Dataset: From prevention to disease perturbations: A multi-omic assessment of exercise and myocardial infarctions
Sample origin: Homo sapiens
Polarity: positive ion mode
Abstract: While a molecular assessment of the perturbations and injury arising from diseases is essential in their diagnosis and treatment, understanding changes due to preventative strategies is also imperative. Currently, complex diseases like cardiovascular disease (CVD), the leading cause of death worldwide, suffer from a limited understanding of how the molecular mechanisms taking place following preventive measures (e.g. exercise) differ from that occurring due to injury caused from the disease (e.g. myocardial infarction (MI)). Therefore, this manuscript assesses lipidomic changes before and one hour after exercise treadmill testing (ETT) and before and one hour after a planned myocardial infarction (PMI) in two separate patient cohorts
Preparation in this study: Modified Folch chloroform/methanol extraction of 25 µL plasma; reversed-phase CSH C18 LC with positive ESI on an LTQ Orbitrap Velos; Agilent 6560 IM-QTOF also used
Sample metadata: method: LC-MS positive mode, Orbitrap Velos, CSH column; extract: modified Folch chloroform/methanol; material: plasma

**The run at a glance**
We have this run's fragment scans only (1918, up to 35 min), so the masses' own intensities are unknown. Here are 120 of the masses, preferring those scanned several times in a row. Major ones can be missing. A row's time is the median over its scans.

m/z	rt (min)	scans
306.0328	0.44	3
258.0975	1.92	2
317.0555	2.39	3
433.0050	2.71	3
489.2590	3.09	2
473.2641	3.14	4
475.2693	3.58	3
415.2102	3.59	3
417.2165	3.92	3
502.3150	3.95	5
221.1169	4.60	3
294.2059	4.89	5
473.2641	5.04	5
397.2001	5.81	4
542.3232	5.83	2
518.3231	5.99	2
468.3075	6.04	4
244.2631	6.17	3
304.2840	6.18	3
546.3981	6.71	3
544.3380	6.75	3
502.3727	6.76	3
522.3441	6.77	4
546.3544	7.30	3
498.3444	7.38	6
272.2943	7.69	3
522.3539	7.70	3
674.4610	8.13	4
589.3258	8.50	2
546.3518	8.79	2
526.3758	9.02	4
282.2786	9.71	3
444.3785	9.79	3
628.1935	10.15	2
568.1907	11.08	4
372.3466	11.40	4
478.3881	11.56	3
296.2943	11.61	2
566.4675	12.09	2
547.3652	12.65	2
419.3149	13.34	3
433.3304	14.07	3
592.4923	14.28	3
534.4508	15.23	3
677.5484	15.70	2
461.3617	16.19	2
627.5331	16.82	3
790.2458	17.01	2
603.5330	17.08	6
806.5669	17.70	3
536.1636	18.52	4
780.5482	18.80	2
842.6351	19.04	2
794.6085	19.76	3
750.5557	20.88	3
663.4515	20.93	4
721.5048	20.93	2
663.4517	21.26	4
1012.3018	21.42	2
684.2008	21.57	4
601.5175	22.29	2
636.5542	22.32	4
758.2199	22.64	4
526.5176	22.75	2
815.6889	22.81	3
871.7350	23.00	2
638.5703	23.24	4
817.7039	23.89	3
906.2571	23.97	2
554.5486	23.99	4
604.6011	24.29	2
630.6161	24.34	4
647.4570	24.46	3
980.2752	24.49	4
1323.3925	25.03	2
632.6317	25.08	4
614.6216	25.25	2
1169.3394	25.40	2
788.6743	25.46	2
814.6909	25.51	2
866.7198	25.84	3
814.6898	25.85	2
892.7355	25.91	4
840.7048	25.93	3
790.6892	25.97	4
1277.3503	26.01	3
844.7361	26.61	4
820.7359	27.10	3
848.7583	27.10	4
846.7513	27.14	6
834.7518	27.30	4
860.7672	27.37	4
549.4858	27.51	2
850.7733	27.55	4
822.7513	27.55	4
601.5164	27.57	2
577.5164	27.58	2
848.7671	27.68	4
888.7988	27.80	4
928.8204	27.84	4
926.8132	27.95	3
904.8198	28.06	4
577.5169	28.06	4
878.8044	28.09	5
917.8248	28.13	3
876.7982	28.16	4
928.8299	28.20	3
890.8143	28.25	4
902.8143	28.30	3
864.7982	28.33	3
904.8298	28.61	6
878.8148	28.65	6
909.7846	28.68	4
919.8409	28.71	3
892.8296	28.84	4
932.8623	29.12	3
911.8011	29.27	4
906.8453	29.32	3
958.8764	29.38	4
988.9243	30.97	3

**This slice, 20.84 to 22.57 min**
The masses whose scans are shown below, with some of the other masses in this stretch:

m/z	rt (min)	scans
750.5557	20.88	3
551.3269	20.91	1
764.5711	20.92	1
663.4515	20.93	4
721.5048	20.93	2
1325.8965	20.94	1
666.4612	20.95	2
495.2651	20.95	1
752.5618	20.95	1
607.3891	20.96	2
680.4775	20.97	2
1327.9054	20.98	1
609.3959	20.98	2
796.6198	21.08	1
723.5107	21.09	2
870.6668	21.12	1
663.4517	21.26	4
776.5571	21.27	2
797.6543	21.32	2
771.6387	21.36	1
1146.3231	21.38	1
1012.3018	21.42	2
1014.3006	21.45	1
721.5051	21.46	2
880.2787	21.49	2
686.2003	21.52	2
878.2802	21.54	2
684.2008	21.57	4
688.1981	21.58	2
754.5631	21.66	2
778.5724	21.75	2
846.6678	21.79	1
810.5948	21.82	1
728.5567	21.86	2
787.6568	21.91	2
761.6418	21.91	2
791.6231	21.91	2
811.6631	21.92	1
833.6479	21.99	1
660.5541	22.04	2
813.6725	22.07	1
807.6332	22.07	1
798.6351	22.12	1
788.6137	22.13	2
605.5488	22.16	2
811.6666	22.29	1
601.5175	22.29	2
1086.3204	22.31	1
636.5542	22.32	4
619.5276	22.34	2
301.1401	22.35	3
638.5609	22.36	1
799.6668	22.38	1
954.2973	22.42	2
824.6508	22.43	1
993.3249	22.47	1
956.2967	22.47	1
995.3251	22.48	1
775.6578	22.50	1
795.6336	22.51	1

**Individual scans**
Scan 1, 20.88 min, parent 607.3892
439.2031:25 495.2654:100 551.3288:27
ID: C38H56O4P+; most likely C38H55O4P as [M+H]+. No structure assigned.
Peaks: m/z 439.2031 C26H32O4P+ | m/z 495.2654 C30H40O4P+ | m/z 551.3288 C34H48O4P+
Chance of each structure for C38H55O4P [M+H]+: CC(C)(C)c1ccc(OP(=O)(Oc2ccc(C(C)(C)C)cc2C(C)(C)C)Oc2ccc(C(C)(C)C)cc2C(C)(C)C)cc1 (in silico) (0.16) | (2-tert-butylphenyl) bis(2,4-ditert-butylphenyl) phosphate, CC(C)(C)c1ccc(OP(=O)(Oc2ccccc2C(C)(C)C)Oc2ccc(C(C)(C)C)cc2C(C)(C)C)c(C(C)(C)C)c1 (0.04) | none of these (0.80)

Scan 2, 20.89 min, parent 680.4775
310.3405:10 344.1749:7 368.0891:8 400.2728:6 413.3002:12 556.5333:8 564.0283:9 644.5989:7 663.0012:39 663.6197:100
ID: Ion formula probably C42H67NO4P+. This ion alone may not settle the call. Much of the strong signal is not assigned to this ion.

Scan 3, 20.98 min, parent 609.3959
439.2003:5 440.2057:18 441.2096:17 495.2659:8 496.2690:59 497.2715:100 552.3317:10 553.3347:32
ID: Ion formula probably C38H56O4P+. The selected precursor is its M+2 isotope peak.

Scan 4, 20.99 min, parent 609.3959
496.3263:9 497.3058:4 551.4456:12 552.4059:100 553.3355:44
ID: Ion formula probably C38H56O4P+. The selected precursor is its M+2 isotope peak.

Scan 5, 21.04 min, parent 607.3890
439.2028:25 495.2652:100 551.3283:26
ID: C38H56O4P+; most likely C38H55O4P as [M+H]+. No structure assigned.
Peaks: m/z 439.2028 C26H32O4P+ | m/z 495.2652 C30H40O4P+ | m/z 551.3283 C34H48O4P+
Chance of each structure for C38H55O4P [M+H]+: CC(C)(C)c1ccc(OP(=O)(Oc2ccc(C(C)(C)C)cc2C(C)(C)C)Oc2ccc(C(C)(C)C)cc2C(C)(C)C)cc1 (in silico) (0.16) | (2-tert-butylphenyl) bis(2,4-ditert-butylphenyl) phosphate, CC(C)(C)c1ccc(OP(=O)(Oc2ccccc2C(C)(C)C)Oc2ccc(C(C)(C)C)cc2C(C)(C)C)c(C(C)(C)C)c1 (0.04) | none of these (0.80)

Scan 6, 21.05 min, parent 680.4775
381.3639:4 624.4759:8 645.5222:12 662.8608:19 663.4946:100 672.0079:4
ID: Ion formula probably C42H67NO4P+. This ion alone may not settle the call. Much of the strong signal is not assigned to this ion.

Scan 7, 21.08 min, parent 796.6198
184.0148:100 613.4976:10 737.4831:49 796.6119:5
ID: Ion formula probably C46H87NO7P+. A better scan would help confirm this.
Peaks: m/z 184.0148 C7H7NO3P+ | m/z 613.4976 C36H70O5P+ | m/z 796.6119 precursor

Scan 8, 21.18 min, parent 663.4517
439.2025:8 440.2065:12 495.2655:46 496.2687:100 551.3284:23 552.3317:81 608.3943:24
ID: Likely Tris(2,4-di-tert-butylphenyl)phosphate, CC(C)(C)c1ccc(OP(=O)(Oc2ccc(C(C)(C)C)cc2C(C)(C)C)Oc2ccc(C(C)(C)C)cc2C(C)(C)C)c(C(C)(C)C)c1 (C42H63O4P, [M+H]+).

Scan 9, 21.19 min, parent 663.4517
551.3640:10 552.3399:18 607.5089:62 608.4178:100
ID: Composition C42H64O4P+; not identified further. A better scan would help confirm this.

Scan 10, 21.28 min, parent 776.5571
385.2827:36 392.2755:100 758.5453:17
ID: Ion formula probably C45H79NO7P+.

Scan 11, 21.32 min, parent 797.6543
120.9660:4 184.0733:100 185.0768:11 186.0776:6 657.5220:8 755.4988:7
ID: Ion formula probably C46H90N2O6P+. A better scan would help confirm this.
Peaks: m/z 184.0733 C5H15NO4P+ | m/z 657.5220 C38H74O6P+

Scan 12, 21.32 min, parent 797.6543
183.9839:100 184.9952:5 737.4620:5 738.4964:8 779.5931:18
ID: Ion formula probably C46H90N2O6P+. A better scan would help confirm this. Much of the strong signal is not assigned to this ion.

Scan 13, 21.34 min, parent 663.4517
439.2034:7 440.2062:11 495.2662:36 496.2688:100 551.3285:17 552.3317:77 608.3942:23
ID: Likely Tris(2,4-di-tert-butylphenyl)phosphate, CC(C)(C)c1ccc(OP(=O)(Oc2ccc(C(C)(C)C)cc2C(C)(C)C)Oc2ccc(C(C)(C)C)cc2C(C)(C)C)c(C(C)(C)C)c1 (C42H63O4P, [M+H]+).

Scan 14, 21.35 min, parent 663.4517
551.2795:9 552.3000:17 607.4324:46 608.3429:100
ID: Composition C42H64O4P+; not identified further. A better scan would help confirm this. Much of the strong signal is not assigned to this ion.

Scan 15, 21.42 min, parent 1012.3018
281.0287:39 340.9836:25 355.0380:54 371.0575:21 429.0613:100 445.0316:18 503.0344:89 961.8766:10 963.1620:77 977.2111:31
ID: Reads as siloxane background ion. A better scan would help confirm this.

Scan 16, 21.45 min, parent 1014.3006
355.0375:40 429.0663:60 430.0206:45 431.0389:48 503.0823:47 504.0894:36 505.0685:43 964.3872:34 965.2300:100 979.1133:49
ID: Reads as siloxane background ion. A better scan would help confirm this.

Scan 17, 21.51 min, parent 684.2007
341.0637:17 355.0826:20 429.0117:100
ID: Reads as siloxane background ion. A better scan would help confirm this.

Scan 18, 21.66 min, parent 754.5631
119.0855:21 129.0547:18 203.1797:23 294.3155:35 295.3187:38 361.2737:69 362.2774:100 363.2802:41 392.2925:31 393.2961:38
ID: Low-mass fragments fit 129.0547 C6H9O3+, 119.0855 C9H11+.

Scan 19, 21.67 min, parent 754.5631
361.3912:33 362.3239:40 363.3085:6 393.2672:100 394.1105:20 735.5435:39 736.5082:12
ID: Ion formula probably C43H79NO7P+. The selected precursor is its M+2 isotope peak.

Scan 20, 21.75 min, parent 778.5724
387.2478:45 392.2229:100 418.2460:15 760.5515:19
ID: Composition C45H81NO7P+; not identified further. A better scan would help confirm this.
Peaks: m/z 392.2229 C25H30NO3+

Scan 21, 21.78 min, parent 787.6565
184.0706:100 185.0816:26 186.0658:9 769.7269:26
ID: Ion formula probably C45H90N2O6P+. The selected precursor is its M+2 isotope peak.

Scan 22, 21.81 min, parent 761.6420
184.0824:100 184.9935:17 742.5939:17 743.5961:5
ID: Ion formula probably C43H88N2O6P+. The selected precursor is its M+2 isotope peak.

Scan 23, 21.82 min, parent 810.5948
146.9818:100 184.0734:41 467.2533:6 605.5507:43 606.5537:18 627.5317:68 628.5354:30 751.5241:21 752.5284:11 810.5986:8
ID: Composition C44H86NNaO8P+; not identified further. A better scan would help confirm this.
Peaks: m/z 146.9818 C2H5NaO4P+ | m/z 467.2533 C23H41NaO6P+ | m/z 605.5507 C39H73O4+ | m/z 751.5241 C41H77NaO8P+ | m/z 810.5986 precursor

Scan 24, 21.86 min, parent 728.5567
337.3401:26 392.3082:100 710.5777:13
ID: Ion formula probably C41H79NO7P+. A better scan would help confirm this.

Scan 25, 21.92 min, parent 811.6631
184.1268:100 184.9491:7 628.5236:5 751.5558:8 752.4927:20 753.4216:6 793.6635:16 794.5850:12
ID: Ion formula probably C47H92N2O6P+. A better scan would help confirm this. Much of the strong signal is not assigned to this ion.

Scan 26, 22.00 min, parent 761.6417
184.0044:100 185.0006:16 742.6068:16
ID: Ion formula probably C43H88N2O6P+. The selected precursor is its M+2 isotope peak.

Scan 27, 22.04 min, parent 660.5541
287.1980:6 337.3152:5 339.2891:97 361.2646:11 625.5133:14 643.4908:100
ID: Ion formula probably C41H74NO5+.

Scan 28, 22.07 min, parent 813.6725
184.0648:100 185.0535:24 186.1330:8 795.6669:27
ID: Ion formula probably C47H92N2O6P+. The selected precursor is its M+2 isotope peak.

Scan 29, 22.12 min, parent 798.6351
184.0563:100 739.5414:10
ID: Ion formula probably C46H89NO7P+. A better scan would help confirm this.

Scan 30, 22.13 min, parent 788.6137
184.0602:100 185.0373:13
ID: C44H87NO8P+; most likely C44H86NO8P as [M+H]+. No structure assigned. Class: Glycerophospholipids.
Peaks: m/z 184.0602 C8H10NO4+

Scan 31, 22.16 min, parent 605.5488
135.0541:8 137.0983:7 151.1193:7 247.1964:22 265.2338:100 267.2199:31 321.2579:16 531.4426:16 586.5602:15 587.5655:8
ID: Composition C39H73O4+; not identified further. A better scan would help confirm this. Much of the strong signal is not assigned to this ion.

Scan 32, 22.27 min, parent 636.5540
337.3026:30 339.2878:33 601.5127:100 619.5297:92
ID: Composition C39H74NO5+; not identified further.

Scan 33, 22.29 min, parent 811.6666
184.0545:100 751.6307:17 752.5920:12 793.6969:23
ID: Ion formula probably C47H92N2O6P+. A better scan would help confirm this. Much of the strong signal is not assigned to this ion.

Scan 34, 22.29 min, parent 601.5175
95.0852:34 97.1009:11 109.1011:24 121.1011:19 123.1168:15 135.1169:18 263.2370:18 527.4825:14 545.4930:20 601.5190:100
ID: Ion formula probably C39H69O4+.
Peaks: m/z 95.0852 C7H11+ | m/z 97.1009 C7H13+ | m/z 109.1011 C8H13+ | m/z 121.1011 C9H13+ | m/z 123.1168 C9H15+ | m/z 135.1169 C10H15+ | m/z 263.2370 C18H31O+ | m/z 527.4825 C36H63O2+ | m/z 545.4930 C36H65O3+ | m/z 601.5190 precursor

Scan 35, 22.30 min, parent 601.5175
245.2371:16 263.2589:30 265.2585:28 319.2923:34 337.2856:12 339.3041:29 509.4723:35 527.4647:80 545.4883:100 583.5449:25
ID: Ion formula probably C39H69O4+. A better scan would help confirm this.

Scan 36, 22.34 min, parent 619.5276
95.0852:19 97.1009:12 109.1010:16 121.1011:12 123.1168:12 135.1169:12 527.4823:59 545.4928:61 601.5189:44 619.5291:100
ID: C39H71O5+; most likely C39H70O5 as [M+H]+. No structure assigned.
Peaks: m/z 95.0852 C7H11+ | m/z 97.1009 C7H13+ | m/z 109.1010 C8H13+ | m/z 121.1011 C9H13+ | m/z 123.1168 C9H15+ | m/z 135.1169 C10H15+ | m/z 527.4823 C36H63O2+ | m/z 545.4928 C36H65O3+ | m/z 601.5189 C39H69O4+ | m/z 619.5291 precursor

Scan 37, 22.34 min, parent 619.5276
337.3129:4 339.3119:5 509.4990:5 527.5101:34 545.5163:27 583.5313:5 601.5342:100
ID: Reads as inorganic or metal-containing ion.

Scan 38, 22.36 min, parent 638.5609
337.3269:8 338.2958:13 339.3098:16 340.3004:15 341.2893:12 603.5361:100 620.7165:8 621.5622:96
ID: Composition C39H74NO5+; not identified further. The selected precursor is its M+2 isotope peak.

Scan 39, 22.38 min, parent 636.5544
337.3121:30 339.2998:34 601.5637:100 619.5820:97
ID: Elutes with scan 36, and the two masses fit one molecule, C39H70O5, as [M+H]+ there and [M+NH4]+ here. That would make the ion C39H74NO5+.

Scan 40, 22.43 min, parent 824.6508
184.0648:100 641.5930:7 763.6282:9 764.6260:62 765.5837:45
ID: Composition C48H91NO7P+; not identified further. A better scan would help confirm this.

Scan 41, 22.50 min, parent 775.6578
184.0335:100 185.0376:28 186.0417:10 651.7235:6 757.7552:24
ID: Ion formula probably C44H90N2O6P+. The selected precursor is its M+2 isotope peak.

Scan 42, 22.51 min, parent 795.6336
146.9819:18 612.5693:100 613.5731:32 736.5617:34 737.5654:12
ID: C44H89N2NaO6P+; most likely C44H89N2O6P as [M+Na]+. No structure assigned. Class: Sphingolipids.
Peaks: m/z 146.9819 C2H5NaO4P+ | m/z 736.5617 C41H80NNaO6P+

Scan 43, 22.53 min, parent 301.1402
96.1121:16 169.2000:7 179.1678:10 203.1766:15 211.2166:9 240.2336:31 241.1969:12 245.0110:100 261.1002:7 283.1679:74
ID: Ion formula probably C16H22NaO4+. A better scan would help confirm this.

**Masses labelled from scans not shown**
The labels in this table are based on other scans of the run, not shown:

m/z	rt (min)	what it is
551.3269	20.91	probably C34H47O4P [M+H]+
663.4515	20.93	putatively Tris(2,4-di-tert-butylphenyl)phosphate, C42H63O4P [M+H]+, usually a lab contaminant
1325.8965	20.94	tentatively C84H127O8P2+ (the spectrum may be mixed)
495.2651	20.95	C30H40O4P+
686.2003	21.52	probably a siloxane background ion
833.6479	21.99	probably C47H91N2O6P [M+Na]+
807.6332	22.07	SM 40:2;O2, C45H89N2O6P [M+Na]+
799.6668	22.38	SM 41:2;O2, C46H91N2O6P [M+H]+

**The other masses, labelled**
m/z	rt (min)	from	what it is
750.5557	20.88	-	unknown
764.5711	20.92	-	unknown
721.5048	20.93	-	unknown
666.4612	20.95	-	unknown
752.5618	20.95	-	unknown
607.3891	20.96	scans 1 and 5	probably C38H55O4P [M+H]+
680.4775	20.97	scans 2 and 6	tentatively C42H67NO4P+ (the spectrum may be mixed)
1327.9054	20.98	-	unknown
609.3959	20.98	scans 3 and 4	perhaps an isotope peak of C38H56O4P+
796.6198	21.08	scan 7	tentatively C46H87NO7P+
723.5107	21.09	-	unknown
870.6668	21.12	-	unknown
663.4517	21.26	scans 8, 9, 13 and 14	likely Tris(2,4-di-tert-butylphenyl)phosphate, C42H63O4P [M+H]+, usually a lab contaminant
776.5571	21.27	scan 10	tentatively C45H79NO7P+
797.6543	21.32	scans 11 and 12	tentatively C46H90N2O6P+
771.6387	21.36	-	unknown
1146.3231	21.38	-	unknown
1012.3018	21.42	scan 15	probably a siloxane background ion
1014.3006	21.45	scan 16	probably a siloxane background ion
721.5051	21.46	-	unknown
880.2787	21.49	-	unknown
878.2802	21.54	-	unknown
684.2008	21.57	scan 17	probably a siloxane background ion
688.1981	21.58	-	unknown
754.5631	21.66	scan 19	perhaps an isotope peak of C43H79NO7P+
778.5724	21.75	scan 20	probably C45H81NO7P+
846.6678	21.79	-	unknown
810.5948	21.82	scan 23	probably C44H86NNaO8P+
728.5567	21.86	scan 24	tentatively C41H79NO7P+
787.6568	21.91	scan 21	perhaps an isotope peak of C45H90N2O6P+
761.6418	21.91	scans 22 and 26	perhaps an isotope peak of C43H88N2O6P+
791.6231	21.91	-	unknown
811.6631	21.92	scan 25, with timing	probably [M+H]+ of the molecule that gives 833.6479 (C47H91N2O6P)
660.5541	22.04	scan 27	tentatively C41H74NO5+
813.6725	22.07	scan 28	perhaps an isotope peak of C47H92N2O6P+
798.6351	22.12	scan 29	tentatively C46H89NO7P+
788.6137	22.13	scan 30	probably C44H86NO8P [M+H]+
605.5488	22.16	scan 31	probably C39H73O4+ (the spectrum may be mixed)
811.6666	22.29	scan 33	tentatively C47H92N2O6P+ (the spectrum may be mixed)
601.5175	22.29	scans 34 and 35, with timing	probably [M+H-H2O]+ of the molecule that gives 619.5276 (C39H70O5)
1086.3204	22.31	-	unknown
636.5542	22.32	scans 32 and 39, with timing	probably [M+NH4]+ of the molecule that gives 619.5276 (C39H70O5)
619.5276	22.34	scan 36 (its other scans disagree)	probably C39H70O5 [M+H]+
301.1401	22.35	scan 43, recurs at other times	tentatively C16H22NaO4+ (perhaps background, or a peak's tail)
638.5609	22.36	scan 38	perhaps an isotope peak of C39H74NO5+
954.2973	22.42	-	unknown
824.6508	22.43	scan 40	probably C48H91NO7P+
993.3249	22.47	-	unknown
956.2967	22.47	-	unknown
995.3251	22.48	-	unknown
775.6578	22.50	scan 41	perhaps an isotope peak of C44H90N2O6P+
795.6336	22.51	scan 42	probably C44H89N2O6P [M+Na]+

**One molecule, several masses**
- At 21.99 min, 2 masses probably come from one molecule, C47H91N2O6P: 833.6479 [M+Na]+ and 811.6631 [M+H]+.
- At 22.34 min, 3 masses probably come from one molecule, C39H70O5: 619.5276 [M+H]+, 636.5542 [M+NH4]+ and 601.5175 [M+H-H2O]+.